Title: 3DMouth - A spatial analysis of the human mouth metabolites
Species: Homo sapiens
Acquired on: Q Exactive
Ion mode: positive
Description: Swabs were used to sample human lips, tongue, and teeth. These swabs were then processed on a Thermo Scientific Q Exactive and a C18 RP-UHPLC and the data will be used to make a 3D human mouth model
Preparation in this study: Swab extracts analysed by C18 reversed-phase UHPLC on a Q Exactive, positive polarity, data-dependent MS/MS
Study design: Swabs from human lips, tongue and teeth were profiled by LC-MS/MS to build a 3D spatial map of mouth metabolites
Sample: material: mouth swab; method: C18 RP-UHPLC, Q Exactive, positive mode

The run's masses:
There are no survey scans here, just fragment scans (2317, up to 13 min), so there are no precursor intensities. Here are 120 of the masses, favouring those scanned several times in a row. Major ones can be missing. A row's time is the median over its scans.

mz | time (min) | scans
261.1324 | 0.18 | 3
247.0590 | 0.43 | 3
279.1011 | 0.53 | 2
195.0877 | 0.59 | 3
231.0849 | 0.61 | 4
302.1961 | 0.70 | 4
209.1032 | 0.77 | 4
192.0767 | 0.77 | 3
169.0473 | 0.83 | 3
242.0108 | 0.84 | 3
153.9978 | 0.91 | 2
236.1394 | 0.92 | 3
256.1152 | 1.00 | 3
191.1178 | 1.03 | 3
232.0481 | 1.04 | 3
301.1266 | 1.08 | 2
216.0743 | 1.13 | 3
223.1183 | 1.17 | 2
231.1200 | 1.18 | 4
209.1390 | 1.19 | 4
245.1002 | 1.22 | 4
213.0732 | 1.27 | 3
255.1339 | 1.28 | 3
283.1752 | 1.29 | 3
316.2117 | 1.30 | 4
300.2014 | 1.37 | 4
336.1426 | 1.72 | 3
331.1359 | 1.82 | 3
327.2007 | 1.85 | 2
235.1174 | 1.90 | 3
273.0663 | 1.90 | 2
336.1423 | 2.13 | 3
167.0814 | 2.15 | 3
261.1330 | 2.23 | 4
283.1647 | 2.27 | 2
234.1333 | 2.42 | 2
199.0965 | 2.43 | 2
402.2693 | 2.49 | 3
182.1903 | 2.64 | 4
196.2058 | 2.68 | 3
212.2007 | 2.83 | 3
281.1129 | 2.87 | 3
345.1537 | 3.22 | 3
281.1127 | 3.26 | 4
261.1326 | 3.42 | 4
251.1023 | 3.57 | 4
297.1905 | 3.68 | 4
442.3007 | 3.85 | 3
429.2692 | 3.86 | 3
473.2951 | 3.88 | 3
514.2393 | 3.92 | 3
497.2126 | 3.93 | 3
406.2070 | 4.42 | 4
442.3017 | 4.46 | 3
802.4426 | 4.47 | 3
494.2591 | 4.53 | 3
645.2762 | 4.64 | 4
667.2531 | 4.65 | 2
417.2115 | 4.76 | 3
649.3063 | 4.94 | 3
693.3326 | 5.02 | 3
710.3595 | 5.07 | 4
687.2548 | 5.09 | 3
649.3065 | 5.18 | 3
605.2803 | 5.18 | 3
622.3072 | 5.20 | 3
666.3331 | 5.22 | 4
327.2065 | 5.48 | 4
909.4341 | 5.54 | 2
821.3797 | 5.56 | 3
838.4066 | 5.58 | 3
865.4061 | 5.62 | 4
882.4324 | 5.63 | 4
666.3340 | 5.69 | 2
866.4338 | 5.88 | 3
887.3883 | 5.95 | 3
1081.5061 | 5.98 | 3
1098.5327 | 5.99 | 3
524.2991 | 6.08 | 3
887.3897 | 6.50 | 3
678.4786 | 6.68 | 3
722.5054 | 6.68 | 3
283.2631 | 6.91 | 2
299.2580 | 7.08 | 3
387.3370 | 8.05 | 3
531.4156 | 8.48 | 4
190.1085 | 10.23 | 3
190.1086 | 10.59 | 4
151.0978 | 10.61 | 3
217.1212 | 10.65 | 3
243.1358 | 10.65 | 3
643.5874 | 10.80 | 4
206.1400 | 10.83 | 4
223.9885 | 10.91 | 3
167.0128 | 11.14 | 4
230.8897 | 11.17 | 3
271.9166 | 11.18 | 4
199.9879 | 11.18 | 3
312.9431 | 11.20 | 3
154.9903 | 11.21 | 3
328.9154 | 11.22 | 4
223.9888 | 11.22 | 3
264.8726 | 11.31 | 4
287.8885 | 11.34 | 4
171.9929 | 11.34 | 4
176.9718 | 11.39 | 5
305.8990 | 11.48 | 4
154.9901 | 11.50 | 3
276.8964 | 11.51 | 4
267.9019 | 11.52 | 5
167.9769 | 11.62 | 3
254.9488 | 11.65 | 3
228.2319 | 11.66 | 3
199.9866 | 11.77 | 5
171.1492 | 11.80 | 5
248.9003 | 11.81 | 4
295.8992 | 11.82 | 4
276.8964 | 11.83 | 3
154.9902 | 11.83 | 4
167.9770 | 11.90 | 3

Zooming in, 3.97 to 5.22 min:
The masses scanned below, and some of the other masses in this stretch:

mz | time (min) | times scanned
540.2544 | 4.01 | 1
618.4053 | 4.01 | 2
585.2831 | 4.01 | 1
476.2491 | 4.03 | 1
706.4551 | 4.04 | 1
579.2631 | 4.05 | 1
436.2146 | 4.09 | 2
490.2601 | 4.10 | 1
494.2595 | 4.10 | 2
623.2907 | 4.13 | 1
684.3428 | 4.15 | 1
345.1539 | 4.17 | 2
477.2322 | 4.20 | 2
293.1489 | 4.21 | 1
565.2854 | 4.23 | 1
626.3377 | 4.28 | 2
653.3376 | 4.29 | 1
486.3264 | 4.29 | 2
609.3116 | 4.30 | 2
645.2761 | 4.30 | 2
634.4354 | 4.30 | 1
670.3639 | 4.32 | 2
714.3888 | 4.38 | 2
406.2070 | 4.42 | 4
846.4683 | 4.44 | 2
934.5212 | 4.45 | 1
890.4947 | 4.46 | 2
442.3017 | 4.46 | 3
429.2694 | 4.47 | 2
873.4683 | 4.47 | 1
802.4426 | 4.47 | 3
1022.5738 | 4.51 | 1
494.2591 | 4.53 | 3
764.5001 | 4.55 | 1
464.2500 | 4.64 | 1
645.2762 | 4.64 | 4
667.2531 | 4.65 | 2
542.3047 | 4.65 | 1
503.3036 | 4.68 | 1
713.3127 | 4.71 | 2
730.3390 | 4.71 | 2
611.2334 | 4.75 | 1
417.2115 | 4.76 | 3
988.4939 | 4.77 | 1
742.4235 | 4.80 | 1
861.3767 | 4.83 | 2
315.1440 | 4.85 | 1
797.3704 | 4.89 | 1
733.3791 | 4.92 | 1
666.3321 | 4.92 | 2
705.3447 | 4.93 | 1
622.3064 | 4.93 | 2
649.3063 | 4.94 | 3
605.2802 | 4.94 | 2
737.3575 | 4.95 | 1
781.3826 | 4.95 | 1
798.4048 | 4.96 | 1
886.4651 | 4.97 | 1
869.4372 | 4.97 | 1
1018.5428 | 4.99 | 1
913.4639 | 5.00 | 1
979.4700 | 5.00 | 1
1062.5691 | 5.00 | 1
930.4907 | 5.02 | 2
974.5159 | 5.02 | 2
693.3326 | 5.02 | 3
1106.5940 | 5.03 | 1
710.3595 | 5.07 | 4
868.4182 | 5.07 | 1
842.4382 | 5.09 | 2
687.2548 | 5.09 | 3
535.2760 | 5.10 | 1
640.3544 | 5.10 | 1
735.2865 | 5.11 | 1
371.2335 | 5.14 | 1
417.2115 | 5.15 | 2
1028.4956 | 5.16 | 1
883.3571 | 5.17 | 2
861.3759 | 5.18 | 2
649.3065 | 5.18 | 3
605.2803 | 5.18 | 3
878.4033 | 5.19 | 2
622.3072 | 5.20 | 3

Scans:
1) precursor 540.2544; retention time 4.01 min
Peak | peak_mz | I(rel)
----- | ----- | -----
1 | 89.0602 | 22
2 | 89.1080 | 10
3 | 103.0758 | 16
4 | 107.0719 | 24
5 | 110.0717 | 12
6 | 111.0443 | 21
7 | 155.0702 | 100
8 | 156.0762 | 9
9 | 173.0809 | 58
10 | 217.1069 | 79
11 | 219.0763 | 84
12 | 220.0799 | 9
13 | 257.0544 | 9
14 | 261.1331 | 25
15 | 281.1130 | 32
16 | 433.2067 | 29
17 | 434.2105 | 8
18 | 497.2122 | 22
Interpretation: Fragments with one fitting formula: 103.0758 C5H11O2+, 89.1080 C4H13N2+, 89.0602 C4H9O2+. Possible markers: 89.0602 (polyethylene glycol unit). Ranked ion formulas (unconfirmed): C25H38N3O10+ 0.16. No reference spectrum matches.

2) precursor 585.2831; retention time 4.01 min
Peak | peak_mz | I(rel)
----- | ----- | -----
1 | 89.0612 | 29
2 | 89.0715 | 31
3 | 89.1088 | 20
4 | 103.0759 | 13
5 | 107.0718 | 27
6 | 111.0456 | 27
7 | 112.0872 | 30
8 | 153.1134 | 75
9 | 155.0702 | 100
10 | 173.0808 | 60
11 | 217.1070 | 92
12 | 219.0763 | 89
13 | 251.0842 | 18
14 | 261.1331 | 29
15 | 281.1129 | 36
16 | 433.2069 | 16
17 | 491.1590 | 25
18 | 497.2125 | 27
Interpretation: Fragments with one fitting formula: 153.1134 C7H13N4+, 103.0759 C5H11O2+, 89.0715 C3H9N2O+. No formula scored well. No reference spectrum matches.

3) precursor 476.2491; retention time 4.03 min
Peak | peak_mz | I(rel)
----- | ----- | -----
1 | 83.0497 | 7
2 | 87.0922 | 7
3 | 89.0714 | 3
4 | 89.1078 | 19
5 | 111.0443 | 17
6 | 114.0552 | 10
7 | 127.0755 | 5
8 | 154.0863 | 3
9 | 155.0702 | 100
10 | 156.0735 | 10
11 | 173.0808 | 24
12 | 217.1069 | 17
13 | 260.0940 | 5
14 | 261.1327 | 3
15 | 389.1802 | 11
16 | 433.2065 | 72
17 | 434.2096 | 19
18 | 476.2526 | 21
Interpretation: The ion is C22H38NO10+. Another ion of the same compound would help confirm this.
Peak assignments:
  476.2526: precursor
  433.2065: C20H33O10+
  389.1802: C18H29O9+
  217.1069: C10H17O5+
  173.0808: C8H13O4+
  127.0755: C7H11O2+
  114.0552: C5H8NO2+
  111.0443: C6H7O2+
  83.0497: C5H7O+

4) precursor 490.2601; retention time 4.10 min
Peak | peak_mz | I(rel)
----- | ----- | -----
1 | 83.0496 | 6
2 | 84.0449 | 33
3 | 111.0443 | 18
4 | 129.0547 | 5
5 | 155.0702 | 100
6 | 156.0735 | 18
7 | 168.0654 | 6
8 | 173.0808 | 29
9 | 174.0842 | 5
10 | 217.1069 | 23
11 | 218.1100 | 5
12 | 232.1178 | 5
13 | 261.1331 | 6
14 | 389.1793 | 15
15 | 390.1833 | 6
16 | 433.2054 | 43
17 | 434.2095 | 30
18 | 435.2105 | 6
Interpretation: Fragments with one fitting formula: 84.0449 C4H6NO+, 83.0496 C5H7O+. Possible markers: 84.0449 (glutamate or glutamine fragment). No formula scored well. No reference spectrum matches.

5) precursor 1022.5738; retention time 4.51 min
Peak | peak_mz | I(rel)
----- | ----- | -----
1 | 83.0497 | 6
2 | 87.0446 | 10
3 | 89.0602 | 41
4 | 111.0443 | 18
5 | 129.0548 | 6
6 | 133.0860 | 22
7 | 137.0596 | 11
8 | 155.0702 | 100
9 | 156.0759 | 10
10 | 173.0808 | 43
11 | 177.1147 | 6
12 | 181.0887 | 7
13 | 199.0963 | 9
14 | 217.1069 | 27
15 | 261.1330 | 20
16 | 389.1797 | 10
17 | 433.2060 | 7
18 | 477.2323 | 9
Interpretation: Fragments with one fitting formula: 89.0602 C4H9O2+, 87.0446 C4H7O2+, 83.0497 C5H7O+. Possible markers: 89.0602 (polyethylene glycol unit). No formula scored well. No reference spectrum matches.

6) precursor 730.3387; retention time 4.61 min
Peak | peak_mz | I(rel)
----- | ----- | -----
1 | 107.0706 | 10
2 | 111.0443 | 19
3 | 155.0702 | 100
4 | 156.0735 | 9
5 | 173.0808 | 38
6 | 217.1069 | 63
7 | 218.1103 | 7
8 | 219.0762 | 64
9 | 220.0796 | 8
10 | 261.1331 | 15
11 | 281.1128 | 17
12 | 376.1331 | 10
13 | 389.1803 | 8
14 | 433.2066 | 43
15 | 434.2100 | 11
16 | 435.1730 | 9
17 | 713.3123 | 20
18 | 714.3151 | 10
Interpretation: Level 4: C38H44FN7O7 | [M+H]+.
Peak assignments:
  713.3123: C38H42FN6O7+
  219.0762: C11H11N2O3+
  173.0808: C8H13O4+
  111.0443: C6H7O2+
  107.0706: C4H11O3+

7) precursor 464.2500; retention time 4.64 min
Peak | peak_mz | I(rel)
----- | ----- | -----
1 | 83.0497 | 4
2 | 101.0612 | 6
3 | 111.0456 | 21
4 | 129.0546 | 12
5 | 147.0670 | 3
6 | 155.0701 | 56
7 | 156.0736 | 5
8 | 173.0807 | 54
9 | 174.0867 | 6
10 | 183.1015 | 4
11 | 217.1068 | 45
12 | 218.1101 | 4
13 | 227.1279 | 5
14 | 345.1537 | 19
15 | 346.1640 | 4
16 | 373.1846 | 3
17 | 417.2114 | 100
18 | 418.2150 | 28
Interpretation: Ranked ion formulas (unconfirmed): C21H38NO10+ 0.54. If right, neutral C21H34O10, [M+NH4]+. If C21H38NO10+: assigned product ions: 417.2114 C20H33O9+, 346.1640 C19H24NO5+, 345.1537 C16H25O8+, 227.1279 C12H19O4+, 217.1068 C10H17O5+, 183.1015 C10H15O3+, 173.0807 C8H13O4+, 129.0546 C6H9O3+. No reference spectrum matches.

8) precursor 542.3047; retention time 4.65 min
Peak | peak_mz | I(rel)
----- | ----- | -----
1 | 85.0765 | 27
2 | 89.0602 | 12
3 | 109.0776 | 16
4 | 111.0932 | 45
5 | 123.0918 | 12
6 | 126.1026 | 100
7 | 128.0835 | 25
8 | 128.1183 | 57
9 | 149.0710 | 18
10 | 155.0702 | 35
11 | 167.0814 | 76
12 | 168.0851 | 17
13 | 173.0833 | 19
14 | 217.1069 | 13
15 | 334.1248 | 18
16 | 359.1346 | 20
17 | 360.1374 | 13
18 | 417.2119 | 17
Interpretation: Fragments with one fitting formula: 128.1183 C6H14N3+, 126.1026 C6H12N3+, 123.0918 C7H11N2+, 89.0602 C4H9O2+, 85.0765 C4H9N2+. Ranked ion formulas (unconfirmed): C30H44N3O4S+ 0.08. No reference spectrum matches.

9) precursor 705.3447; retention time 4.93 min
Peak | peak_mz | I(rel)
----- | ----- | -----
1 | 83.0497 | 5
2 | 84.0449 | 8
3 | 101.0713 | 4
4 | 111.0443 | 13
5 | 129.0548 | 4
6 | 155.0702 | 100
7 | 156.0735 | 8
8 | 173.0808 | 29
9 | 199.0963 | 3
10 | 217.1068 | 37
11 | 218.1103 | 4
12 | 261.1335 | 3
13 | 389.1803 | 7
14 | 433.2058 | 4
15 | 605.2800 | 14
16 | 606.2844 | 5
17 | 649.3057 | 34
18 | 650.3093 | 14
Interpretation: Fragments with one fitting formula: 84.0449 C4H6NO+. Ranked ion formulas (unconfirmed): C32H53N2O15+ 0.12. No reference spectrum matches.

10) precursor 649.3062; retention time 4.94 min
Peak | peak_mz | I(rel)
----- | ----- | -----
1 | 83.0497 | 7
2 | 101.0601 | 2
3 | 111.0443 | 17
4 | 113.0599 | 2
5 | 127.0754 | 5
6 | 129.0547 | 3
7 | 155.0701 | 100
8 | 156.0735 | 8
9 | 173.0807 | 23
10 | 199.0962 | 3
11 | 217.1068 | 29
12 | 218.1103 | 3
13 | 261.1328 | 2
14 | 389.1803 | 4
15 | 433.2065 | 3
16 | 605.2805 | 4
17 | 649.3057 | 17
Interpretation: Tentative composition C30H49O15+.
Possible structures for C30H48O15 [M+H]+ (probability):
  O=C1CCCCC(=O)OCCOCCOC(=O)CCCCC(=O)OCCOCCOC(=O)CCCCC(=O)OCCOCCO1 (in silico) 0.22
  other 0.78
Peak assignments:
  649.3057: precursor
  605.2805: C28H45O14+
  217.1068: C10H17O5+
  173.0807: C8H13O4+
  127.0754: C7H11O2+
  111.0443: C6H7O2+
  83.0497: C5H7O+

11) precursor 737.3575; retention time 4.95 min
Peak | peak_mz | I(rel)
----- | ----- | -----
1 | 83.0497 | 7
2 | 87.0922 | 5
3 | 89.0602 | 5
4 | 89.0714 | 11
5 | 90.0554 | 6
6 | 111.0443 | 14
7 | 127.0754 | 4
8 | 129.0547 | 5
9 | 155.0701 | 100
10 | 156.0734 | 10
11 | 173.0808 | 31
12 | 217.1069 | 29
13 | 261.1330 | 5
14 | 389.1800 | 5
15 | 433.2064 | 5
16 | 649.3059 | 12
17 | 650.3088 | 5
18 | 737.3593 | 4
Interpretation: Tentative composition C34H57O17+. Another ion of the same compound would help confirm this.
Peak assignments:
  737.3593: precursor
  649.3059: C30H49O15+
  433.2064: C20H33O10+
  389.1800: C18H29O9+
  261.1330: C12H21O6+
  217.1069: C10H17O5+
  173.0808: C8H13O4+
  129.0547: C6H9O3+
  111.0443: C6H7O2+
  89.0602: C4H9O2+
  83.0497: C5H7O+

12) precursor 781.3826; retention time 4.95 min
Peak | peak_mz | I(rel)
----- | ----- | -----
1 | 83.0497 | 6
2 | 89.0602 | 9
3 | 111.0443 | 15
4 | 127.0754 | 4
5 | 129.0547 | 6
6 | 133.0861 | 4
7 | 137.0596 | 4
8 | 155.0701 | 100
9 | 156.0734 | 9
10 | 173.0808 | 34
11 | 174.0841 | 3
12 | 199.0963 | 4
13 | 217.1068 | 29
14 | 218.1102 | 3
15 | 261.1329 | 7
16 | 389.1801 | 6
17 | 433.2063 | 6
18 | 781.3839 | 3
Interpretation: Fragments with one fitting formula: 89.0602 C4H9O2+, 83.0497 C5H7O+. No formula scored well. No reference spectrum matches.

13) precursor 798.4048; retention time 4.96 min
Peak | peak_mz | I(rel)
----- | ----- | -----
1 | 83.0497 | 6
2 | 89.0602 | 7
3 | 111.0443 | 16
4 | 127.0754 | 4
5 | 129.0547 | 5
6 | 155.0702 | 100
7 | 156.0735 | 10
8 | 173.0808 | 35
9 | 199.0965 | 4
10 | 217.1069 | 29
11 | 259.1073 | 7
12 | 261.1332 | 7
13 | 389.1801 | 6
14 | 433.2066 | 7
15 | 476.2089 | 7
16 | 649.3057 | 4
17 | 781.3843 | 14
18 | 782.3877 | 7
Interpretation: Fragments with one fitting formula: 89.0602 C4H9O2+, 83.0497 C5H7O+. No formula scored well. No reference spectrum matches.

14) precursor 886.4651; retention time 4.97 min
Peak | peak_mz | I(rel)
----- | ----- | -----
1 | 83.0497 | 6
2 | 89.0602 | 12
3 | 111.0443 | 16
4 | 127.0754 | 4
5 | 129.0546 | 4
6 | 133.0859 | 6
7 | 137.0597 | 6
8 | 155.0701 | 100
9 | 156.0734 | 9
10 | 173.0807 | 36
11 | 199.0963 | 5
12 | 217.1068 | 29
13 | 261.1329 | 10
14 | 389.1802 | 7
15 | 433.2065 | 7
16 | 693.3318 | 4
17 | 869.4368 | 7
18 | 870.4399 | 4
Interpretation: Tentative composition C40H72NO20+.
Peak assignments:
  869.4368: C40H69O20+
  433.2065: C20H33O10+
  389.1802: C18H29O9+
  261.1329: C12H21O6+
  217.1068: C10H17O5+
  199.0963: C10H15O4+
  173.0807: C8H13O4+
  137.0597: C8H9O2+
  111.0443: C6H7O2+
  89.0602: C4H9O2+
  83.0497: C5H7O+

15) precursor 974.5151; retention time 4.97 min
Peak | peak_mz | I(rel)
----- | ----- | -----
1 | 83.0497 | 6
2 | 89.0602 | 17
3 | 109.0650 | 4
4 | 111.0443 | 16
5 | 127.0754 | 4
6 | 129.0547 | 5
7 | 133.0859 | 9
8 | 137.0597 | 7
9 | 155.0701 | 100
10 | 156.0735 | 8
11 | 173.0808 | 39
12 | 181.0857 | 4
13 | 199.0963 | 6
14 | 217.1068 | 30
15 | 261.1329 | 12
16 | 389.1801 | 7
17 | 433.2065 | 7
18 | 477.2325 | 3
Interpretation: Tentative composition C44H80NO22+.
Peak assignments:
  433.2065: C20H33O10+
  389.1801: C18H29O9+
  261.1329: C12H21O6+
  217.1068: C10H17O5+
  199.0963: C10H15O4+
  181.0857: C10H13O3+
  173.0808: C8H13O4+
  137.0597: C8H9O2+
  129.0547: C6H9O3+
  127.0754: C7H11O2+
  111.0443: C6H7O2+
  89.0602: C4H9O2+
  83.0497: C5H7O+

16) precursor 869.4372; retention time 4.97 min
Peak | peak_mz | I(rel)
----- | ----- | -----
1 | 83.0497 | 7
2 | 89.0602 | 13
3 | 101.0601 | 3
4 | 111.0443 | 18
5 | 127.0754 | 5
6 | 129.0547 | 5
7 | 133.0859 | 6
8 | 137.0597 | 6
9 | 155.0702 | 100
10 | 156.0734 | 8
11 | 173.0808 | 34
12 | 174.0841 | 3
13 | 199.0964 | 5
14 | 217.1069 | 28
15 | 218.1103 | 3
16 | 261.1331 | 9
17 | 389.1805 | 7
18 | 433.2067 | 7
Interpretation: Tentative composition C40H69O20+. Another ion of the same compound would help confirm this.
Peak assignments:
  433.2067: C20H33O10+
  389.1805: C18H29O9+
  261.1331: C12H21O6+
  217.1069: C10H17O5+
  199.0964: C10H15O4+
  173.0808: C8H13O4+
  137.0597: C8H9O2+
  129.0547: C6H9O3+
  127.0754: C7H11O2+
  111.0443: C6H7O2+
  89.0602: C4H9O2+
  83.0497: C5H7O+

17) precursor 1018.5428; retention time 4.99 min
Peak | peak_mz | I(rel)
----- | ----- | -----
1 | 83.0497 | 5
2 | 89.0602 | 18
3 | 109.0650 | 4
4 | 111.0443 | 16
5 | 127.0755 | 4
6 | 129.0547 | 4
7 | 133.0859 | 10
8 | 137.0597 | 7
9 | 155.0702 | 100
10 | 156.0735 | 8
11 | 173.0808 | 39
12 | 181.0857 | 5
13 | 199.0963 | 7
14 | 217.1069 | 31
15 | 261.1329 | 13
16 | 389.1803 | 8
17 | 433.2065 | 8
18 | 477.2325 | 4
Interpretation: Tentative composition C46H84NO23+.
Peak assignments:
  477.2325: C22H37O11+
  433.2065: C20H33O10+
  389.1803: C18H29O9+
  261.1329: C12H21O6+
  217.1069: C10H17O5+
  199.0963: C10H15O4+
  181.0857: C10H13O3+
  173.0808: C8H13O4+
  137.0597: C8H9O2+
  127.0755: C7H11O2+
  111.0443: C6H7O2+
  109.0650: C7H9O+
  89.0602: C4H9O2+
  83.0497: C5H7O+

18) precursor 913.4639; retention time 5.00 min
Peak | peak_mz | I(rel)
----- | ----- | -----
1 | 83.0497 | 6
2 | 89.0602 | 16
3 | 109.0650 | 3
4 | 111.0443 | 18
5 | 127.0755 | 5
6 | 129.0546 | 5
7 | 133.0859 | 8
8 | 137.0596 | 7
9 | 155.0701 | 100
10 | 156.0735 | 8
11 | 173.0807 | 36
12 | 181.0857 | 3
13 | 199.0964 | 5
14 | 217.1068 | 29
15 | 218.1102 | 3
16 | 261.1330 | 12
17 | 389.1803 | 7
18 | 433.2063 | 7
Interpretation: Fragments with one fitting formula: 89.0602 C4H9O2+, 83.0497 C5H7O+. Possible markers: 89.0602 (polyethylene glycol unit). No formula scored well. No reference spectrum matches.

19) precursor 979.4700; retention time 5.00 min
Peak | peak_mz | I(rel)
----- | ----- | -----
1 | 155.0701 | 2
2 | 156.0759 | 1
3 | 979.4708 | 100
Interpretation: Tentative composition C44H76NaO22+. Another ion of the same compound would help confirm this.

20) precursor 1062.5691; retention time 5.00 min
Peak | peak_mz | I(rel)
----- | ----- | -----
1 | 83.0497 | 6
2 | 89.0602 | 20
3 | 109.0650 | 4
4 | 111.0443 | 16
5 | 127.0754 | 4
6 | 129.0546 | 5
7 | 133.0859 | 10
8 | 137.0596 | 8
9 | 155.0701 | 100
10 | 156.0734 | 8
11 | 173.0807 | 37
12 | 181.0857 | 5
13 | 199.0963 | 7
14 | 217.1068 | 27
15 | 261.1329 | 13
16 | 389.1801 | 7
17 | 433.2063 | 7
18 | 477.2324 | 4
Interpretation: Fragments with one fitting formula: 89.0602 C4H9O2+, 83.0497 C5H7O+. Possible markers: 89.0602 (polyethylene glycol unit). No formula scored well. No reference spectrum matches.

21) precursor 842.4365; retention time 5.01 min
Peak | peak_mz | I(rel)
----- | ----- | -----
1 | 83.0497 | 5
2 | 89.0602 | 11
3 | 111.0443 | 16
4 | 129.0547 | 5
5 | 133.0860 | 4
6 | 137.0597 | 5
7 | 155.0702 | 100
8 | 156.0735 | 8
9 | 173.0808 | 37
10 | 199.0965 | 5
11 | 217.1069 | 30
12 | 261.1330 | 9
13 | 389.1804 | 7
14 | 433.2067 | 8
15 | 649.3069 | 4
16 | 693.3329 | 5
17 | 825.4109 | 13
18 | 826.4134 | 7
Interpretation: Neutral losses: NH3 to 825.4109. Fragments with one fitting formula: 89.0602 C4H9O2+, 83.0497 C5H7O+. No formula scored well. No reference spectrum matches.

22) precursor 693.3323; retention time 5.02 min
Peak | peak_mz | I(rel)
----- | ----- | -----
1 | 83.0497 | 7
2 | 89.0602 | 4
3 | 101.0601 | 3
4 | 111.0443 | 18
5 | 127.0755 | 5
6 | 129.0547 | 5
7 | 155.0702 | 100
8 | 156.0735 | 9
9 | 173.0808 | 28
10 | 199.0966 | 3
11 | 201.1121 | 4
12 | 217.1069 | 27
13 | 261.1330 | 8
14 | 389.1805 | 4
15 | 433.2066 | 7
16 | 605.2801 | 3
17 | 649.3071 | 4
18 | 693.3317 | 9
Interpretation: C32H53O16+; most likely C32H52O16 as [M+H]+. No structure assigned.
Peak assignments:
  693.3317: precursor
  433.2066: C20H33O10+
  389.1805: C18H29O9+
  261.1330: C12H21O6+
  217.1069: C10H17O5+
  173.0808: C8H13O4+
  129.0547: C6H9O3+
  127.0755: C7H11O2+
  111.0443: C6H7O2+
  83.0497: C5H7O+

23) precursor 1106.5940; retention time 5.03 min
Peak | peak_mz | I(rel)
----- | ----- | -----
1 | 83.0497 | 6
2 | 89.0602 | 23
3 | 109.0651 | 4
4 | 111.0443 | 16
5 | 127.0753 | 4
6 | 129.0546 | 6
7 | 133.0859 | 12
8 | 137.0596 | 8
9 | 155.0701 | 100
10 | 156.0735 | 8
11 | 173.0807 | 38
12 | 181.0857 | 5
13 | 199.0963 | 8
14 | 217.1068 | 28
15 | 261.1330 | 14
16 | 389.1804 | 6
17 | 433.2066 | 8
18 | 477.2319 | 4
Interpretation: C50H92NO25+; most likely C50H88O25 as [M+NH4]+. No structure assigned.
Peak assignments:
  433.2066: C20H33O10+
  389.1804: C18H29O9+
  261.1330: C12H21O6+
  217.1068: C10H17O5+
  199.0963: C10H15O4+
  181.0857: C10H13O3+
  173.0807: C8H13O4+
  137.0596: C8H9O2+
  129.0546: C6H9O3+
  127.0753: C7H11O2+
  111.0443: C6H7O2+
  109.0651: C7H9O+
  89.0602: C4H9O2+
  83.0497: C5H7O+

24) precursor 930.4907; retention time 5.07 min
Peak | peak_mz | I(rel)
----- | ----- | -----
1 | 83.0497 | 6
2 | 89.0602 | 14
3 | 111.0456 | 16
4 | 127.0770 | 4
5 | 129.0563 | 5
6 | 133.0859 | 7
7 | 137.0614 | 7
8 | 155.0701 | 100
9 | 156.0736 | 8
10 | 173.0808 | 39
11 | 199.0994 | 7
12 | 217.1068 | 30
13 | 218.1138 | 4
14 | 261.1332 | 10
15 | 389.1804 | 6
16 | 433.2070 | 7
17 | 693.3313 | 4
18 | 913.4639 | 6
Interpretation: Tentative composition C42H76NO21+.
Peak assignments:
  913.4639: C42H73O21+
  693.3313: C32H53O16+
  433.2070: C20H33O10+
  389.1804: C18H29O9+
  261.1332: C12H21O6+
  217.1068: C10H17O5+
  173.0808: C8H13O4+
  89.0602: C4H9O2+
  83.0497: C5H7O+

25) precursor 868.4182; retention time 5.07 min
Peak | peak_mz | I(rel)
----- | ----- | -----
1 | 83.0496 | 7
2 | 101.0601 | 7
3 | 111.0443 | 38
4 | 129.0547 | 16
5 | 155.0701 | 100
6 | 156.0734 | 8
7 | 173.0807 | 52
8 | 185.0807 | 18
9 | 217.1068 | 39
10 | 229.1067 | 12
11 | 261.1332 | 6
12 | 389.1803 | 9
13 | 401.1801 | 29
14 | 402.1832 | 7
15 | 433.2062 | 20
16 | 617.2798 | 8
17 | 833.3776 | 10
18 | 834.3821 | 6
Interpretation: Tentative composition C39H66NO20+.
Peak assignments:
  834.3821: C38H60NO19+
  833.3776: C39H61O19+
  617.2798: C29H45O14+
  433.2062: C20H33O10+
  401.1801: C19H29O9+
  389.1803: C18H29O9+
  261.1332: C12H21O6+
  229.1067: C11H17O5+
  217.1068: C10H17O5+
  185.0807: C9H13O4+
  173.0807: C8H13O4+
  129.0547: C6H9O3+
  111.0443: C6H7O2+
  101.0601: C5H9O2+
  83.0496: C5H7O+

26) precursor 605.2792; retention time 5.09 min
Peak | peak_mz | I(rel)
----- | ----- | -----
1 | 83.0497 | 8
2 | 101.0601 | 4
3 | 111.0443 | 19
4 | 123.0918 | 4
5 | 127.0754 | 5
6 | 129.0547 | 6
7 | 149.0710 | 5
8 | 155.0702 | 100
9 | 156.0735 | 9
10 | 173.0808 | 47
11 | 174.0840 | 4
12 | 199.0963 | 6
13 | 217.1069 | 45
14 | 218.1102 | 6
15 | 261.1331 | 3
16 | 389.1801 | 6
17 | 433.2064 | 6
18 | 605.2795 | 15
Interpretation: C28H45O14+; most likely C28H44O14 as [M+H]+. No structure assigned.
Peak assignments:
  605.2795: precursor
  433.2064: C20H33O10+
  389.1801: C18H29O9+
  217.1069: C10H17O5+
  199.0963: C10H15O4+
  173.0808: C8H13O4+
  129.0547: C6H9O3+
  127.0754: C7H11O2+
  111.0443: C6H7O2+
  83.0497: C5H7O+

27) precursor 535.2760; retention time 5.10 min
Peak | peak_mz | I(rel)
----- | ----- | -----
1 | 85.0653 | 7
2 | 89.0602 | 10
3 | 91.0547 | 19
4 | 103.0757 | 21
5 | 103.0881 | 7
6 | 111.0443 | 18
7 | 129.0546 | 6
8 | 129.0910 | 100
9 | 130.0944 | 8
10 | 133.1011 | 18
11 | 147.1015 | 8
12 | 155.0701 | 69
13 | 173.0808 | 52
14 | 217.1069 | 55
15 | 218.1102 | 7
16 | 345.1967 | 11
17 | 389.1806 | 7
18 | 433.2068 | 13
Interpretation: Ranked ion formulas (unconfirmed): C25H43O12+ 0.61. If right, neutral C25H42O12, [M+H]+. If C25H43O12+: fragments: 433.2068 C20H33O10+, 389.1806 C18H29O9+, 217.1069 C10H17O5+, 173.0808 C8H13O4+, 147.1015 C7H15O3+, 129.0910 C7H13O2+, 129.0546 C6H9O3+, 111.0443 C6H7O2+, 103.0757 C5H11O2+, 91.0547 C7H7+, 89.0602 C4H9O2+, 85.0653 C5H9O+. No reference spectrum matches.

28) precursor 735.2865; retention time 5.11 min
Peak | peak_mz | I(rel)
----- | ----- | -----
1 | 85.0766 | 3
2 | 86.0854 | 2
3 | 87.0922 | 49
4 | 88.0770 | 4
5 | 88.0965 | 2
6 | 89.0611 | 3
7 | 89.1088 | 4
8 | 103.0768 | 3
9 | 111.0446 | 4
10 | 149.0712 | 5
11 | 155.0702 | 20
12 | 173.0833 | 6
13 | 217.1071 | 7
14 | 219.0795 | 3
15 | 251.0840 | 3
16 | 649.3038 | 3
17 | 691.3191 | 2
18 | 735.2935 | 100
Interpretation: Fragments with one fitting formula: 111.0446 C6H7O2+, 87.0922 C4H11N2+, 85.0766 C4H9N2+. No formula scored well. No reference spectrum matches.

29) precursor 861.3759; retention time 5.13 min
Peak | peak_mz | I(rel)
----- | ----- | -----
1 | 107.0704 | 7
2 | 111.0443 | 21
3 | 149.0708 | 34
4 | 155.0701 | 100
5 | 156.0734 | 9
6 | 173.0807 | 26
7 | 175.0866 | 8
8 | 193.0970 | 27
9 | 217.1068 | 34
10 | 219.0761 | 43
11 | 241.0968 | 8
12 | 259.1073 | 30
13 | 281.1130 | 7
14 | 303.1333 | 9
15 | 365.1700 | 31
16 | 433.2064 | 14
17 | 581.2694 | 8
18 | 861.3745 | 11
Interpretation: Fragments with one fitting formula: 107.0704 C4H11O3+. No formula scored well. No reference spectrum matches.

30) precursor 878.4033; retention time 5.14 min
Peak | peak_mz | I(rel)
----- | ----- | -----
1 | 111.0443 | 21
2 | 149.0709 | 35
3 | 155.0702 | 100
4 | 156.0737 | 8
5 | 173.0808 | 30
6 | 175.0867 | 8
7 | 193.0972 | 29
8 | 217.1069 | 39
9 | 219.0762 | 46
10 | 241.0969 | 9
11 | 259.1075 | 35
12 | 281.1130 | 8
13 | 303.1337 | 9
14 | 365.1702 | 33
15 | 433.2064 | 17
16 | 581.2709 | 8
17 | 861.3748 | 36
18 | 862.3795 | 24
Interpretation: Tentative composition C41H60N5O16+.
Peak assignments:
  861.3748: C41H57N4O16+
  303.1337: C16H19N2O4+
  281.1130: C13H17N2O5+
  259.1075: C14H15N2O3+
  241.0969: C14H13N2O2+
  219.0762: C11H11N2O3+
  217.1069: C10H17O5+
  193.0972: C10H13N2O2+
  173.0808: C8H13O4+
  149.0709: C8H9N2O+
  111.0443: C6H7O2+

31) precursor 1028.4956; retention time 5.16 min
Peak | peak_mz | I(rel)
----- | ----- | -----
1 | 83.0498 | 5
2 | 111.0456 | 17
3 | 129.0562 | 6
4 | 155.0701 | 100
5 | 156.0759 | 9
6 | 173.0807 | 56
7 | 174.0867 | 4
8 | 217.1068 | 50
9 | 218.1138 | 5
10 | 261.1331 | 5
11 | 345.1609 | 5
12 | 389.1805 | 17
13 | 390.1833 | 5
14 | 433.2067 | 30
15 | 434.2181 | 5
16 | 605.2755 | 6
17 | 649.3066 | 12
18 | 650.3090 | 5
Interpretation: C46H78NO24+; most likely C46H74O24 as [M+NH4]+. No structure assigned.
Possible structures for C46H74O24 [M+NH4]+ (probability):
  O=C(O)CCCCC(=O)OCCOCCOC(=O)CCCCC(=O)OCCOCCOC(=O)CCCCC(=O)OCCOCCOC(=O)CCCCC(=O)OCCOCCOC(=O)CCCCC(=O)O (in silico) 0.19
  other 0.81
Peak assignments:
  649.3066: C30H49O15+
  434.2181: C23H32NO7+
  433.2067: C20H33O10+
  389.1805: C18H29O9+
  261.1331: C12H21O6+
  217.1068: C10H17O5+
  173.0807: C8H13O4+
  83.0498: C5H7O+

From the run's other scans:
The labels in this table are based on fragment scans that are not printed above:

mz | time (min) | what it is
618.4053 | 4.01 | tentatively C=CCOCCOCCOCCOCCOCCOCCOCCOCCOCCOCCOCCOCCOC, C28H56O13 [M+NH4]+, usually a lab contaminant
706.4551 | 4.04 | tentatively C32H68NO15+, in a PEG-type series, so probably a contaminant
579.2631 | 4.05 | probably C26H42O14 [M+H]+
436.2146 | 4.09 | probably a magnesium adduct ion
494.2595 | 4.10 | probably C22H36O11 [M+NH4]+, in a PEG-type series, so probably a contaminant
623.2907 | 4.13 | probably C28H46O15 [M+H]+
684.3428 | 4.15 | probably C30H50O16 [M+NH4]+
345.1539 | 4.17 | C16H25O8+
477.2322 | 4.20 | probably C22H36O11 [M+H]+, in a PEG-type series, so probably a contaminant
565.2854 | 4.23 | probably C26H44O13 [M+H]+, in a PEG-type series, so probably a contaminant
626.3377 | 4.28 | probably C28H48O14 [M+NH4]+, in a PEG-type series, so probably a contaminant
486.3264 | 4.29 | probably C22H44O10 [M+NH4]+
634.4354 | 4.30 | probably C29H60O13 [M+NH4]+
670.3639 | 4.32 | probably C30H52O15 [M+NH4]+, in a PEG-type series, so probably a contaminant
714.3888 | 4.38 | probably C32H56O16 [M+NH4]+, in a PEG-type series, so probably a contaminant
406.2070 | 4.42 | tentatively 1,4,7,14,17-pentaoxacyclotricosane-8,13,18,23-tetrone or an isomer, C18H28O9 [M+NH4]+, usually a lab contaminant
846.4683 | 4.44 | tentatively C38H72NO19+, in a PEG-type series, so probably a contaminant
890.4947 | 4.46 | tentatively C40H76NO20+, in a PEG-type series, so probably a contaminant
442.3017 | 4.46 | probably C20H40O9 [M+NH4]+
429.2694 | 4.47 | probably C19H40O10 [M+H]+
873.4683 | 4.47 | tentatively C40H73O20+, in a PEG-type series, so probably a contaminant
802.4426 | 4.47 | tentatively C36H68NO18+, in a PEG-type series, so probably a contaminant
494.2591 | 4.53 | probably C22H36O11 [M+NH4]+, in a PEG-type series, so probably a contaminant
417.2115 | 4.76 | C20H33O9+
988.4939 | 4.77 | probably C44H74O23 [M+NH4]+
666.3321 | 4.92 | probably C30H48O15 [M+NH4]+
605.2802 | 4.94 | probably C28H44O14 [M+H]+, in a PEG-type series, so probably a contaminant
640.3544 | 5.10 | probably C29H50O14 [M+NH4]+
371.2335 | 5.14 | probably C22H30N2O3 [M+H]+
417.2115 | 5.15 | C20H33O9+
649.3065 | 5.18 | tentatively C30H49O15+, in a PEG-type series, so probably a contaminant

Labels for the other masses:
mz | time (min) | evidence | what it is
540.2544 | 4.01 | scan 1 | no label
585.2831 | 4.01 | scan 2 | no label
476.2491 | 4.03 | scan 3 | probably C22H38NO10+
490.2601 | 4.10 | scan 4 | no label
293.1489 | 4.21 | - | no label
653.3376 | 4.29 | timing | probably [M+H]+ of the molecule that gives 670.3639 (C30H52O15), in a PEG-type series, so probably a contaminant
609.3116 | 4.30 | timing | probably [M+H]+ of the molecule that gives 626.3377 (C28H48O14), in a PEG-type series, so probably a contaminant
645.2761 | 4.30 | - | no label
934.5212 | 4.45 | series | likely an ethoxylated polymer, in a series 44.026 Da apart in neutral mass
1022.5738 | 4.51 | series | likely an ethoxylated polymer, in a series 44.026 Da apart in neutral mass
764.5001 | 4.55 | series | likely an ethoxylated polymer, in a series 44.026 Da apart in neutral mass
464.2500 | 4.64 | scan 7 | no label
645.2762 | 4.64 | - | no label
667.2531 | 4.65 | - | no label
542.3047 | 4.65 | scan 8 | no label
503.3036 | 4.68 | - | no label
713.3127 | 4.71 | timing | probably [M+H-NH3]+ of the molecule that gives 730.3390 (C38H44FN7O7)
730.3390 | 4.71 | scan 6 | probably C38H44FN7O7 [M+H]+
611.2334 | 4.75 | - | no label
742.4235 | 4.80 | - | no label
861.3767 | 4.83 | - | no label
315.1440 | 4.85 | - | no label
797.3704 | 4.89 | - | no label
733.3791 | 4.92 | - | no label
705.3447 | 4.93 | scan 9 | no label
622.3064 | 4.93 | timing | probably [M+NH4]+ of the molecule that gives 605.2802 (C28H44O14), in a PEG-type series, so probably a contaminant
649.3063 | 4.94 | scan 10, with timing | probably [M+H]+ of the molecule that gives 666.3321 (C30H48O15)
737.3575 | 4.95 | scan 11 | tentatively C34H57O17+, in a PEG-type series, so probably a contaminant
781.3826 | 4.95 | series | likely an ethoxylated polymer, in a series 44.026 Da apart in neutral mass
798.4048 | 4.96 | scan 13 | no label
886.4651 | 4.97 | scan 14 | tentatively C40H72NO20+, in a PEG-type series, so probably a contaminant
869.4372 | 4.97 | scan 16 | tentatively C40H69O20+
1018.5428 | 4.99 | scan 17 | tentatively C46H84NO23+, in a PEG-type series, so probably a contaminant
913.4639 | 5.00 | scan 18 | no label
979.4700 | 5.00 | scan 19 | tentatively C44H76NaO22+
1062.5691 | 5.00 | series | likely an ethoxylated polymer, in a series 44.026 Da apart in neutral mass
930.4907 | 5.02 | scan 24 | tentatively C42H76NO21+, in a PEG-type series, so probably a contaminant
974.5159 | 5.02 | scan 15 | tentatively C44H80NO22+, in a PEG-type series, so probably a contaminant
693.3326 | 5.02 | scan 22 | probably C32H52O16 [M+H]+, in a PEG-type series, so probably a contaminant
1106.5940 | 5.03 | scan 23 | probably C50H88O25 [M+NH4]+, in a PEG-type series, so probably a contaminant
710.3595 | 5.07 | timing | probably [M+NH4]+ of the molecule that gives 693.3326 (C32H52O16), in a PEG-type series, so probably a contaminant
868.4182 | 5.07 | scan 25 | tentatively C39H66NO20+
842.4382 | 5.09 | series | likely an ethoxylated polymer, in a series 44.026 Da apart in neutral mass
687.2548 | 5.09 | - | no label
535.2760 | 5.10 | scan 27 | no label
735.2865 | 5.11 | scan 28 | no label
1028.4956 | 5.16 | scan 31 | probably C46H74O24 [M+NH4]+
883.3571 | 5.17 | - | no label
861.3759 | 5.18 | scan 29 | no label
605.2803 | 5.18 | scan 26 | probably C28H44O14 [M+H]+, in a PEG-type series, so probably a contaminant
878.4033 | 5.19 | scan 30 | tentatively C41H60N5O16+
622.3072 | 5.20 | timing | probably [M+NH4]+ of the molecule that gives 605.2803 (C28H44O14), in a PEG-type series, so probably a contaminant

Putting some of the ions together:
- At 4.28 min, 2 masses probably come from one molecule, C28H48O14, in a PEG-type series, so probably a contaminant: 626.3377 [M+NH4]+ and 609.3116 [M+H]+.
- At 4.32 min, 2 masses probably come from one molecule, C30H52O15, in a PEG-type series, so probably a contaminant: 670.3639 [M+NH4]+ and 653.3376 [M+H]+.
- At 4.71 min, 2 masses probably come from one molecule, C38H44FN7O7: 730.3390 [M+H]+ and 713.3127 [M+H-NH3]+.
- At 4.92 min, 2 masses probably come from one molecule, C30H48O15: 666.3321 [M+NH4]+ and 649.3063 [M+H]+.
- At 4.94 min, 2 masses probably come from one molecule, C28H44O14, in a PEG-type series, so probably a contaminant: 605.2802 [M+H]+ and 622.3064 [M+NH4]+.
- At 5.02 min, 2 masses probably come from one molecule, C32H52O16, in a PEG-type series, so probably a contaminant: 693.3326 [M+H]+ and 710.3595 [M+NH4]+.
- At 5.18 min, 2 masses probably come from one molecule, C28H44O14, in a PEG-type series, so probably a contaminant: 605.2803 [M+H]+ and 622.3072 [M+NH4]+.